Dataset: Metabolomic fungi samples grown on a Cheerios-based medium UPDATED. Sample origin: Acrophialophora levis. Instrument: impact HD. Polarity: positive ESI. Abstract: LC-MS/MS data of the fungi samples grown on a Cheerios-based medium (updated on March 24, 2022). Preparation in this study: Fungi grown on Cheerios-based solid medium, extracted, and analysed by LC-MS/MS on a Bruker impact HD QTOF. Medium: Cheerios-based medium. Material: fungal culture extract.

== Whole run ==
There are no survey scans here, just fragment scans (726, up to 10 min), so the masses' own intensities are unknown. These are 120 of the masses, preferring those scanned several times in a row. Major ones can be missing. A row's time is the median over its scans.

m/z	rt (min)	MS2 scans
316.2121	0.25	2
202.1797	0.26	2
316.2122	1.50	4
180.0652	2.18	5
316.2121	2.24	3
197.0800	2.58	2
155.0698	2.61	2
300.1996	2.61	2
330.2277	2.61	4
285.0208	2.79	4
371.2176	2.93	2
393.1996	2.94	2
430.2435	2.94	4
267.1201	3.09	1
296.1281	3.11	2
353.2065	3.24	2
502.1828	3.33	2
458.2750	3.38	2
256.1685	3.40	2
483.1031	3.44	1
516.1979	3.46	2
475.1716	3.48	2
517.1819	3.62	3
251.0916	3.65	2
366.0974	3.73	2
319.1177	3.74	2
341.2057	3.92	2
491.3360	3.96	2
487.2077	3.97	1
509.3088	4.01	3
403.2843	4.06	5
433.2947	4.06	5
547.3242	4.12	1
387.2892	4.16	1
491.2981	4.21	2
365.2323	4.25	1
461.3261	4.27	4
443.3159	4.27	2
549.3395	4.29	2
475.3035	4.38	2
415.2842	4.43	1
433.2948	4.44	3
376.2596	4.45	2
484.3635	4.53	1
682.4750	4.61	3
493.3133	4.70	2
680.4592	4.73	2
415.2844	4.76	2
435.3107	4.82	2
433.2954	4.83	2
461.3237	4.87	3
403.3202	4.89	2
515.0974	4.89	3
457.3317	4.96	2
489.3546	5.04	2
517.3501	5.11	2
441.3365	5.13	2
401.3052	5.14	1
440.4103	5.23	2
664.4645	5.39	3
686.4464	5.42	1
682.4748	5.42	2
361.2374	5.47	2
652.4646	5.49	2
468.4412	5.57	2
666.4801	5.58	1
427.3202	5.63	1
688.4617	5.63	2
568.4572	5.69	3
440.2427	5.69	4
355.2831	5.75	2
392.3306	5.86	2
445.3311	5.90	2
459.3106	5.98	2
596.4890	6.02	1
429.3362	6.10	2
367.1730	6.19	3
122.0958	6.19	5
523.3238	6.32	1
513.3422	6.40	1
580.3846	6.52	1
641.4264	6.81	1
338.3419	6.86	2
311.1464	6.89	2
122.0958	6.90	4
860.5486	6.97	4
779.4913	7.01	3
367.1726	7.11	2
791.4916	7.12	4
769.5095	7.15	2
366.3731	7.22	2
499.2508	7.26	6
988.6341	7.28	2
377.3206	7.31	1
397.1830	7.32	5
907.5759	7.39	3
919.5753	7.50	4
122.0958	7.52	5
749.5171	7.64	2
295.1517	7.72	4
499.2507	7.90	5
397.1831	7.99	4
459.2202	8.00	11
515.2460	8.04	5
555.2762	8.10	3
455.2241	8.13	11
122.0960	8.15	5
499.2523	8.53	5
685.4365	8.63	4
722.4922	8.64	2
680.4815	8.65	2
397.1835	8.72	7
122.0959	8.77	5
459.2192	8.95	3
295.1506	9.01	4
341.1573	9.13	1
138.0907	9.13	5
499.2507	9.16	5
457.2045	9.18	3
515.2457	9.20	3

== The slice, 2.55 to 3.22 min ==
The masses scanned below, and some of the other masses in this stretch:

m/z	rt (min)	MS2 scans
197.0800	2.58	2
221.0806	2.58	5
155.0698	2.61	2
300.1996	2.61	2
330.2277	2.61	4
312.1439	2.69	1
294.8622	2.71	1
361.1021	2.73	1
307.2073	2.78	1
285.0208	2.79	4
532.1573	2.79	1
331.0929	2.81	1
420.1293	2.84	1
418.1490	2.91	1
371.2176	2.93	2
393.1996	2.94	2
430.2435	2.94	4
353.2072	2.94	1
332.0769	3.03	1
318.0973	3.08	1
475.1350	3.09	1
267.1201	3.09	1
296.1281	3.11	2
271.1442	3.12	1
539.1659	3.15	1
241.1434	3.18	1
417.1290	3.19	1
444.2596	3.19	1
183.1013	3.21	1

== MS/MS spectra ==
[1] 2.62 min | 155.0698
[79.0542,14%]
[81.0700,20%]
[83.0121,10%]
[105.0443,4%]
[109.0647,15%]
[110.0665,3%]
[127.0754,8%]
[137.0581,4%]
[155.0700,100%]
Ion C8H11O3+, likely [M+H]+ of C8H10O3; structure open. Likely class: Pyrans.
Annotated peaks:
- m/z 155.0700 C8H11O3+ (precursor)
- m/z 127.0754 C7H11O2+ (CO lost)
- m/z 109.0647 C7H9O+ (CH2O2 lost)
- m/z 83.0121 C4H3O2+ (C4H8O lost)
- m/z 81.0700 C6H9+ (C2H2O3 lost)
- m/z 79.0542 C6H7+ (C2H4O3 lost)

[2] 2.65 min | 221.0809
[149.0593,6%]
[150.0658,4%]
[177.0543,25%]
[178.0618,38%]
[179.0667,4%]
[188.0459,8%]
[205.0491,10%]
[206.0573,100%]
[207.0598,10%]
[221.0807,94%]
Level 3: C12H12O4 | [M+H]+ | Eugenitin or isomer | COc1cc2oc(C)cc(=O)c2c(O)c1C.
Annotated peaks:
- m/z 221.0807 C12H13O4+ (precursor)
- m/z 206.0573 C11H10O4+•
- m/z 205.0491 C11H9O4+ (CH4 lost)
- m/z 178.0618 C10H10O3+•
- m/z 177.0543 C10H9O3+ (C2H4O lost)
- m/z 149.0593 C9H9O2+ (C3H4O2 lost)

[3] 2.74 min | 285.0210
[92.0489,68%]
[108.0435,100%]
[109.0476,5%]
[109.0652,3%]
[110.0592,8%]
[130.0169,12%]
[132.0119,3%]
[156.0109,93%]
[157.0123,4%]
Putatively Sulfachloropyridazine (C10H9ClN4O2S, [M+H]+): Nc1ccc(S(=O)(=O)Nc2ccc(Cl)nn2)cc1. Compound class: Benzenoids > Benzene and substituted derivatives.
Annotated peaks:
- m/z 156.0109 C6H6NO2S+
- m/z 130.0169 C4H5ClN3+
- m/z 110.0592 C6H8NO+
- m/z 108.0435 C6H6NO+
- m/z 92.0489 C6H6N+

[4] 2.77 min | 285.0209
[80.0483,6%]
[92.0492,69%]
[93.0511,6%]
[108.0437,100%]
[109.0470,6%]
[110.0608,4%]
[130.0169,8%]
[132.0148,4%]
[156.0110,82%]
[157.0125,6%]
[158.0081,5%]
Neutral formula C10H9ClN4O2S ([M+H]+); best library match Sulfachloropyridazine, SMILES Nc1ccc(S(=O)(=O)Nc2ccc(Cl)nn2)cc1. Belongs to Benzenoids > Benzene and substituted derivatives.
Annotated peaks:
- m/z 156.0110 C6H6NO2S+
- m/z 130.0169 C4H5ClN3+
- m/z 108.0437 C6H6NO+
- m/z 92.0492 C6H6N+
- m/z 80.0483 C5H6N+

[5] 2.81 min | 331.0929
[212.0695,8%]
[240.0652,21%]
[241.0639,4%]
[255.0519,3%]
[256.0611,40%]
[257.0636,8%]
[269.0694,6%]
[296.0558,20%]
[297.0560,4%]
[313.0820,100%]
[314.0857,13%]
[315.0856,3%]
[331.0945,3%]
Neutral losses: H2O to 313.0820, H2O + NH3 to 296.0558, C2H5NO2 to 256.0611. Formula: undetermined. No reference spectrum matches.

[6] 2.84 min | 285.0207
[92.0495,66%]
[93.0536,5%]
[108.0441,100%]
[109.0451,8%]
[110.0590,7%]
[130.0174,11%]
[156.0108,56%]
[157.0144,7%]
Putatively Sulfachloropyridazine (C10H9ClN4O2S, [M+H]+): Nc1ccc(S(=O)(=O)Nc2ccc(Cl)nn2)cc1.
Annotated peaks:
- m/z 156.0108 C6H6NO2S+
- m/z 110.0590 C6H8NO+
- m/z 108.0441 C6H6NO+
- m/z 92.0495 C6H6N+

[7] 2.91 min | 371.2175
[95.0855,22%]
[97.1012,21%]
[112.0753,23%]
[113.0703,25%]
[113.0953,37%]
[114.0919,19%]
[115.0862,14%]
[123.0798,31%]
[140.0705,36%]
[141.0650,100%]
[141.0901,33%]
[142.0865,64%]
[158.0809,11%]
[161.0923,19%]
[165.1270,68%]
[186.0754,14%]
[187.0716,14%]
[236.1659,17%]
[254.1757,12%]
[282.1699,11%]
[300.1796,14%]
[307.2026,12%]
Tentative composition C18H31N2O6+. This ion alone may not settle the call.
Annotated peaks:
- m/z 300.1796 C15H26NO5+ (C3H5NO lost)
- m/z 282.1699 C15H24NO4+ (C3H7NO2 lost)
- m/z 254.1757 C17H22N2+•
- m/z 187.0716 C7H11N2O4+
- m/z 186.0754 C8H12NO4+
- m/z 165.1270 C11H17O+
- m/z 161.0923 C6H13N2O3+
- m/z 158.0809 C7H12NO3+
- m/z 142.0865 C7H12NO2+
- m/z 141.0901 C8H13O2+
- m/z 141.0650 C6H9N2O2+
- m/z 140.0705 C7H10NO2+
- m/z 115.0862 C5H11N2O+
- m/z 114.0919 C6H12NO+
- m/z 113.0953 C7H13O+
- m/z 113.0703 C5H9N2O+
- m/z 112.0753 C6H10NO+
- m/z 97.1012 C7H13+
- m/z 95.0855 C7H11+

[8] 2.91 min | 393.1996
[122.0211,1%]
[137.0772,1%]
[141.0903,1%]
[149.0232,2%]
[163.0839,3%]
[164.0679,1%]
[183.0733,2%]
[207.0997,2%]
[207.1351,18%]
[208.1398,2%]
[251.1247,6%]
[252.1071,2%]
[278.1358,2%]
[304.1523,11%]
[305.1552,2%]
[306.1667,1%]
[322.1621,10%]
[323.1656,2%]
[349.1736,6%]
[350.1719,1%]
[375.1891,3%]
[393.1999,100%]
Tentative composition C18H30N2NaO6+.
Annotated peaks:
- m/z 393.1999 C18H30N2NaO6+ (precursor)
- m/z 375.1891 C18H28N2NaO5+ (H2O lost)
- m/z 322.1621 C15H25NNaO5+ (C3H5NO lost)
- m/z 306.1667 C15H25NNaO4+ (C3H5NO2 lost)
- m/z 304.1523 C17H22NO4+
- m/z 278.1358 C13H21NNaO4+
- m/z 251.1247 C12H20NaO4+
- m/z 207.1351 C11H20NaO2+
- m/z 183.0733 C6H12N2NaO3+
- m/z 164.0679 C7H11NNaO2+
- m/z 163.0839 C7H12N2NaO+
- m/z 149.0232 C8H5O3+
- m/z 141.0903 C8H13O2+
- m/z 122.0211 C4H5NNaO2+

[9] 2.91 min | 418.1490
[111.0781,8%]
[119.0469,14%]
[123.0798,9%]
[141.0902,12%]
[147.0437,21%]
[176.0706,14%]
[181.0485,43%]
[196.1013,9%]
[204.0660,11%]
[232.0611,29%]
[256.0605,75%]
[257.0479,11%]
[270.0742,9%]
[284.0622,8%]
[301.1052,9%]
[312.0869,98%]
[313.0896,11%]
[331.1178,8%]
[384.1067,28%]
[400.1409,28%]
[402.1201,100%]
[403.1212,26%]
Formula: undetermined. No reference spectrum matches.

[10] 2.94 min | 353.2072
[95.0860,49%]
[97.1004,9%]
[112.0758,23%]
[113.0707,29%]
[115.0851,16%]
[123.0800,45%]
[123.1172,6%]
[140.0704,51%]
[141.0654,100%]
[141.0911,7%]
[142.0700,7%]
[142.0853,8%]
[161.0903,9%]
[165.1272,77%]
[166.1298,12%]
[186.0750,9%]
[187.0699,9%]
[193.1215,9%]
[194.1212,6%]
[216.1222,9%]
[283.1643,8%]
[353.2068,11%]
Ion formula C18H29N2O5+; adduct and structure open.
Annotated peaks:
- m/z 353.2068 C18H29N2O5+ (precursor)
- m/z 283.1643 C14H23N2O4+ (C4H6O lost)
- m/z 216.1222 C10H18NO4+
- m/z 193.1215 C12H17O2+
- m/z 187.0699 C7H11N2O4+
- m/z 186.0750 C8H12NO4+
- m/z 165.1272 C11H17O+
- m/z 142.0853 C7H12NO2+
- m/z 141.0911 C8H13O2+
- m/z 141.0654 C6H9N2O2+
- m/z 140.0704 C7H10NO2+
- m/z 123.1172 C9H15+
- m/z 113.0707 C5H9N2O+
- m/z 112.0758 C6H10NO+
- m/z 97.1004 C7H13+
- m/z 95.0860 C7H11+

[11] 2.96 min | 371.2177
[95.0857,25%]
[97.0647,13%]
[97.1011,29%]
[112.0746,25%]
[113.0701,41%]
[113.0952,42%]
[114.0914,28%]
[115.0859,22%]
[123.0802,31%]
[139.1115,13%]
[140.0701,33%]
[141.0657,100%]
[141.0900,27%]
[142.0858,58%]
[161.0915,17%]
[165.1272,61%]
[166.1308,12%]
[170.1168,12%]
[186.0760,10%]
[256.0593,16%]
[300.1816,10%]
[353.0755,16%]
Tentative composition C18H31N2O6+. This ion alone may not settle the call.
Annotated peaks:
- m/z 300.1816 C18H24N2O2+•
- m/z 186.0760 C8H12NO4+
- m/z 170.1168 C9H16NO2+
- m/z 165.1272 C11H17O+
- m/z 161.0915 C6H13N2O3+
- m/z 142.0858 C7H12NO2+
- m/z 141.0900 C8H13O2+
- m/z 141.0657 C6H9N2O2+
- m/z 140.0701 C7H10NO2+
- m/z 139.1115 C9H15O+
- m/z 115.0859 C5H11N2O+
- m/z 114.0914 C6H12NO+
- m/z 113.0952 C7H13O+
- m/z 113.0701 C5H9N2O+
- m/z 112.0746 C6H10NO+
- m/z 97.1011 C7H13+
- m/z 97.0647 C6H9O+
- m/z 95.0857 C7H11+

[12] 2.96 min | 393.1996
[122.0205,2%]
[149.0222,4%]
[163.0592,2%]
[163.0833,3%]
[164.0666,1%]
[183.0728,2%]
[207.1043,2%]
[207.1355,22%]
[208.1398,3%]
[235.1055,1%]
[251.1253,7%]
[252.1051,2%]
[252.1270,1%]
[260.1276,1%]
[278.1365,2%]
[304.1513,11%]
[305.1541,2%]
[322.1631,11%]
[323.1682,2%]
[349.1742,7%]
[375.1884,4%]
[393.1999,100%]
Tentative composition C18H30N2NaO6+.
Annotated peaks:
- m/z 393.1999 C18H30N2NaO6+ (precursor)
- m/z 375.1884 C18H28N2NaO5+ (H2O lost)
- m/z 322.1631 C17H24NO5+
- m/z 304.1513 C15H23NNaO4+ (C3H7NO2 lost)
- m/z 260.1276 C15H18NO3+
- m/z 251.1253 C12H20NaO4+
- m/z 235.1055 C10H16N2NaO3+
- m/z 207.1355 C11H20NaO2+
- m/z 183.0728 C6H12N2NaO3+
- m/z 163.0833 C7H12N2NaO+
- m/z 163.0592 C6H11O5+
- m/z 149.0222 C8H5O3+
- m/z 122.0205 C4H5NNaO2+

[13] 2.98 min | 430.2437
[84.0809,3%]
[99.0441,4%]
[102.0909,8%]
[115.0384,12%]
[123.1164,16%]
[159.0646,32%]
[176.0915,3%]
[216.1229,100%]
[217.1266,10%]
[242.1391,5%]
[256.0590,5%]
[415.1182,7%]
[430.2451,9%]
Likely COC(=O)CCC(=O)OCCN1C(C)(C)CC(OC(=O)CCC(=O)OC)CC1(C)C (C21H35NO8, [M+H]+). Likely class: Carboxylic acids and derivatives.
Candidates for C21H35NO8 [M+H]+, with the chance of each:
- 78% COC(=O)CCC(=O)OCCN1C(C)(C)CC(OC(=O)CCC(=O)OC)CC1(C)C
- 22% not listed
Annotated peaks:
- m/z 430.2451 C21H36NO8+ (precursor)
- m/z 216.1229 C10H18NO4+
- m/z 159.0646 C7H11O4+
- m/z 123.1164 C9H15+
- m/z 115.0384 C5H7O3+
- m/z 102.0909 C5H12NO+
- m/z 99.0441 C5H7O2+

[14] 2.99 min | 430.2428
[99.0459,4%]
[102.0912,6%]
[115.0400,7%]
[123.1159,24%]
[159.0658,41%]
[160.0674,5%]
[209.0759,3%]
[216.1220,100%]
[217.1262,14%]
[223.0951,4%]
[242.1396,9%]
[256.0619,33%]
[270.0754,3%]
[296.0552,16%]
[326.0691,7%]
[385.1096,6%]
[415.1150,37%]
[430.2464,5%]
Tentative composition C21H36NO8+. This scan alone may not settle the call.

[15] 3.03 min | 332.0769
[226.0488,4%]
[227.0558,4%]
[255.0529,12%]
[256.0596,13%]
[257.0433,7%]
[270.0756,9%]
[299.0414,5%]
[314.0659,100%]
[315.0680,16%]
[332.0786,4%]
Tentative composition C16H14NO7+.
Annotated peaks:
- m/z 332.0786 C16H14NO7+ (precursor)
- m/z 314.0659 C16H12NO6+ (H2O lost)
- m/z 270.0756 C15H12NO4+ (CH2O3 lost)
- m/z 257.0433 C14H9O5+ (C2H5NO2 lost)
- m/z 256.0596 C14H10NO4+ (C2H4O3 lost)
- m/z 255.0529 C14H9NO4+•

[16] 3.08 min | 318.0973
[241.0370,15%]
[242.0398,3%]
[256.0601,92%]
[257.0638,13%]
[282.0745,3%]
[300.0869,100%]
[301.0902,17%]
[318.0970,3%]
Tentative composition C16H16NO6+.
Annotated peaks:
- m/z 318.0970 C16H16NO6+ (precursor)
- m/z 300.0869 C16H14NO5+ (H2O lost)
- m/z 256.0601 C14H10NO4+ (C2H6O2 lost)
- m/z 241.0370 C13H7NO4+•

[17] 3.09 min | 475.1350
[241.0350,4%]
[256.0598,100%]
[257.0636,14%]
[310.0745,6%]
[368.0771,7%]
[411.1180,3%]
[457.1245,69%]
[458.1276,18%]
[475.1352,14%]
Neutral losses: H2O to 457.1245. Ranked ion formulas (unconfirmed): C20H23ClF3N4O4+ 0.20. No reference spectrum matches.

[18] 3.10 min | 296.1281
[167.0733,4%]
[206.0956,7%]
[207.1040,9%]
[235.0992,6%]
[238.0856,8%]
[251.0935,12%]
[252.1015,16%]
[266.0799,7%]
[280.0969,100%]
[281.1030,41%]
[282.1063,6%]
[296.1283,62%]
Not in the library, but it fragments like 6,7-Dimethoxy-1-phenyl-3,4-dihydro-isoquinoline (COc1cc2c(cc1OC)C(c1ccccc1)=NCC2) offset by +27.9949 = +CO. Likely C18H17NO3, observed as [M+H]+. The formula is firmer than the structure.
Annotated peaks:
- m/z 296.1283 C18H18NO3+ (precursor)
- m/z 280.0969 C17H14NO3+ (CH4 lost)
- m/z 266.0799 C16H12NO3+ (C2H6 lost)
- m/z 252.1015 C16H14NO2+ (C2H4O lost)
- m/z 251.0935 C16H13NO2+•
- m/z 238.0856 C15H12NO2+ (C3H6O lost)
- m/z 206.0956 C15H12N+ (C3H6O3 lost)

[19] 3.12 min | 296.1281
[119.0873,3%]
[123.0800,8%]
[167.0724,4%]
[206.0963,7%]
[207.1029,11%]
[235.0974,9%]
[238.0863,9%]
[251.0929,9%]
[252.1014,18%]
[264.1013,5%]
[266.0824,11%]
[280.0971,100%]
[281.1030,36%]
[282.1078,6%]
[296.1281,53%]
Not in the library, but it fragments like 6,7-Dimethoxy-1-phenyl-3,4-dihydro-isoquinoline (COc1cc2c(cc1OC)C(c1ccccc1)=NCC2) offset by +27.9949 = +CO. So [M+H]+ of C18H17NO3. Treat the relationship as a lead only.
Annotated peaks:
- m/z 296.1281 C18H18NO3+ (precursor)
- m/z 280.0971 C17H14NO3+ (CH4 lost)
- m/z 264.1013 C17H14NO2+ (CH4O lost)
- m/z 252.1014 C16H14NO2+ (C2H4O lost)
- m/z 238.0863 C15H12NO2+ (C3H6O lost)
- m/z 207.1029 C15H13N+•
- m/z 206.0963 C15H12N+ (C3H6O3 lost)

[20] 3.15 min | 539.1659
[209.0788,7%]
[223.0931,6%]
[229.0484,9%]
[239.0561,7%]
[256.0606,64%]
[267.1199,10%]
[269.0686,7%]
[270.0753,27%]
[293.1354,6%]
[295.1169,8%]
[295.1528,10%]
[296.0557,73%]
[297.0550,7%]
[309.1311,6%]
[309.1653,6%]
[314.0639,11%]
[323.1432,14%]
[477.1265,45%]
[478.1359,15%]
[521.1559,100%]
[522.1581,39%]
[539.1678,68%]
Ranked ion formulas (unconfirmed): C24H27F3N4O5P+ 0.08. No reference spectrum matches.

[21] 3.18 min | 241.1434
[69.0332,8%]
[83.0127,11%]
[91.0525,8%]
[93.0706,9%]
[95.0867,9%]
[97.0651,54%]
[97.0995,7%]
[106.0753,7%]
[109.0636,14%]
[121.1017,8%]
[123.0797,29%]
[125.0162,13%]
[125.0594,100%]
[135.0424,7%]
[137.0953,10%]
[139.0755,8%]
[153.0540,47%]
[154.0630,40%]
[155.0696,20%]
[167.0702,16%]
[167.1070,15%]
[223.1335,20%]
Ion formula C13H21O4+; adduct and structure open.
Annotated peaks:
- m/z 167.1070 C10H15O2+ (C3H6O2 lost)
- m/z 167.0702 C9H11O3+ (C4H10O lost)
- m/z 155.0696 C8H11O3+ (C5H10O lost)
- m/z 153.0540 C8H9O3+ (C5H12O lost)
- m/z 139.0755 C8H11O2+
- m/z 137.0953 C9H13O+
- m/z 125.0594 C7H9O2+
- m/z 121.1017 C9H13+
- m/z 109.0636 C7H9O+
- m/z 97.0651 C6H9O+
- m/z 83.0127 C4H3O2+
- m/z 69.0332 C4H5O+

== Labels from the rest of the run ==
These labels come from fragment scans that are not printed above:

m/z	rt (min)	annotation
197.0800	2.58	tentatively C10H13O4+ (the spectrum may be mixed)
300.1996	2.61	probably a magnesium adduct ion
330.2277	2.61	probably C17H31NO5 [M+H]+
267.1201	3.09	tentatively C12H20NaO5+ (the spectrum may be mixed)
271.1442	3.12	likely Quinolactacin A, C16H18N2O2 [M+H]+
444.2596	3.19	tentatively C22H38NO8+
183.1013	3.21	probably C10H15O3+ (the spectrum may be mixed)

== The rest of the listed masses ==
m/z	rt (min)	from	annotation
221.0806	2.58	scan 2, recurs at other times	tentatively Eugenitin or an isomer, C12H12O4 [M+H]+ (perhaps background, or a peak's tail)
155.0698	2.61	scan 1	probably C8H10O3 [M+H]+
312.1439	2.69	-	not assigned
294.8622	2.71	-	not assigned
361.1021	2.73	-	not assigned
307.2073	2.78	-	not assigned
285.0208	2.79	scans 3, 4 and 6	putatively Sulfachloropyridazine, C10H9ClN4O2S [M+H]+, often an added standard
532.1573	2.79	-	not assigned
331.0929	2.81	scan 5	not assigned
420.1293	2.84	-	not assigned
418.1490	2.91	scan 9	not assigned
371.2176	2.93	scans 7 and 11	tentatively C18H31N2O6+
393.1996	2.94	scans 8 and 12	tentatively C18H30N2NaO6+
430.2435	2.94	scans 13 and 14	likely COC(=O)CCC(=O)OCCN1C(C)(C)CC(OC(=O)CCC(=O)OC)CC1(C)C, C21H35NO8 [M+H]+, usually a lab contaminant
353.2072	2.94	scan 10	C18H29N2O5+
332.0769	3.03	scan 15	tentatively C16H14NO7+
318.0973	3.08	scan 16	tentatively C16H16NO6+
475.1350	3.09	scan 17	not assigned
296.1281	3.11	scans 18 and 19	probably C18H17NO3 [M+H]+
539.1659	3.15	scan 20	not assigned
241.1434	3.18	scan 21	C13H21O4+
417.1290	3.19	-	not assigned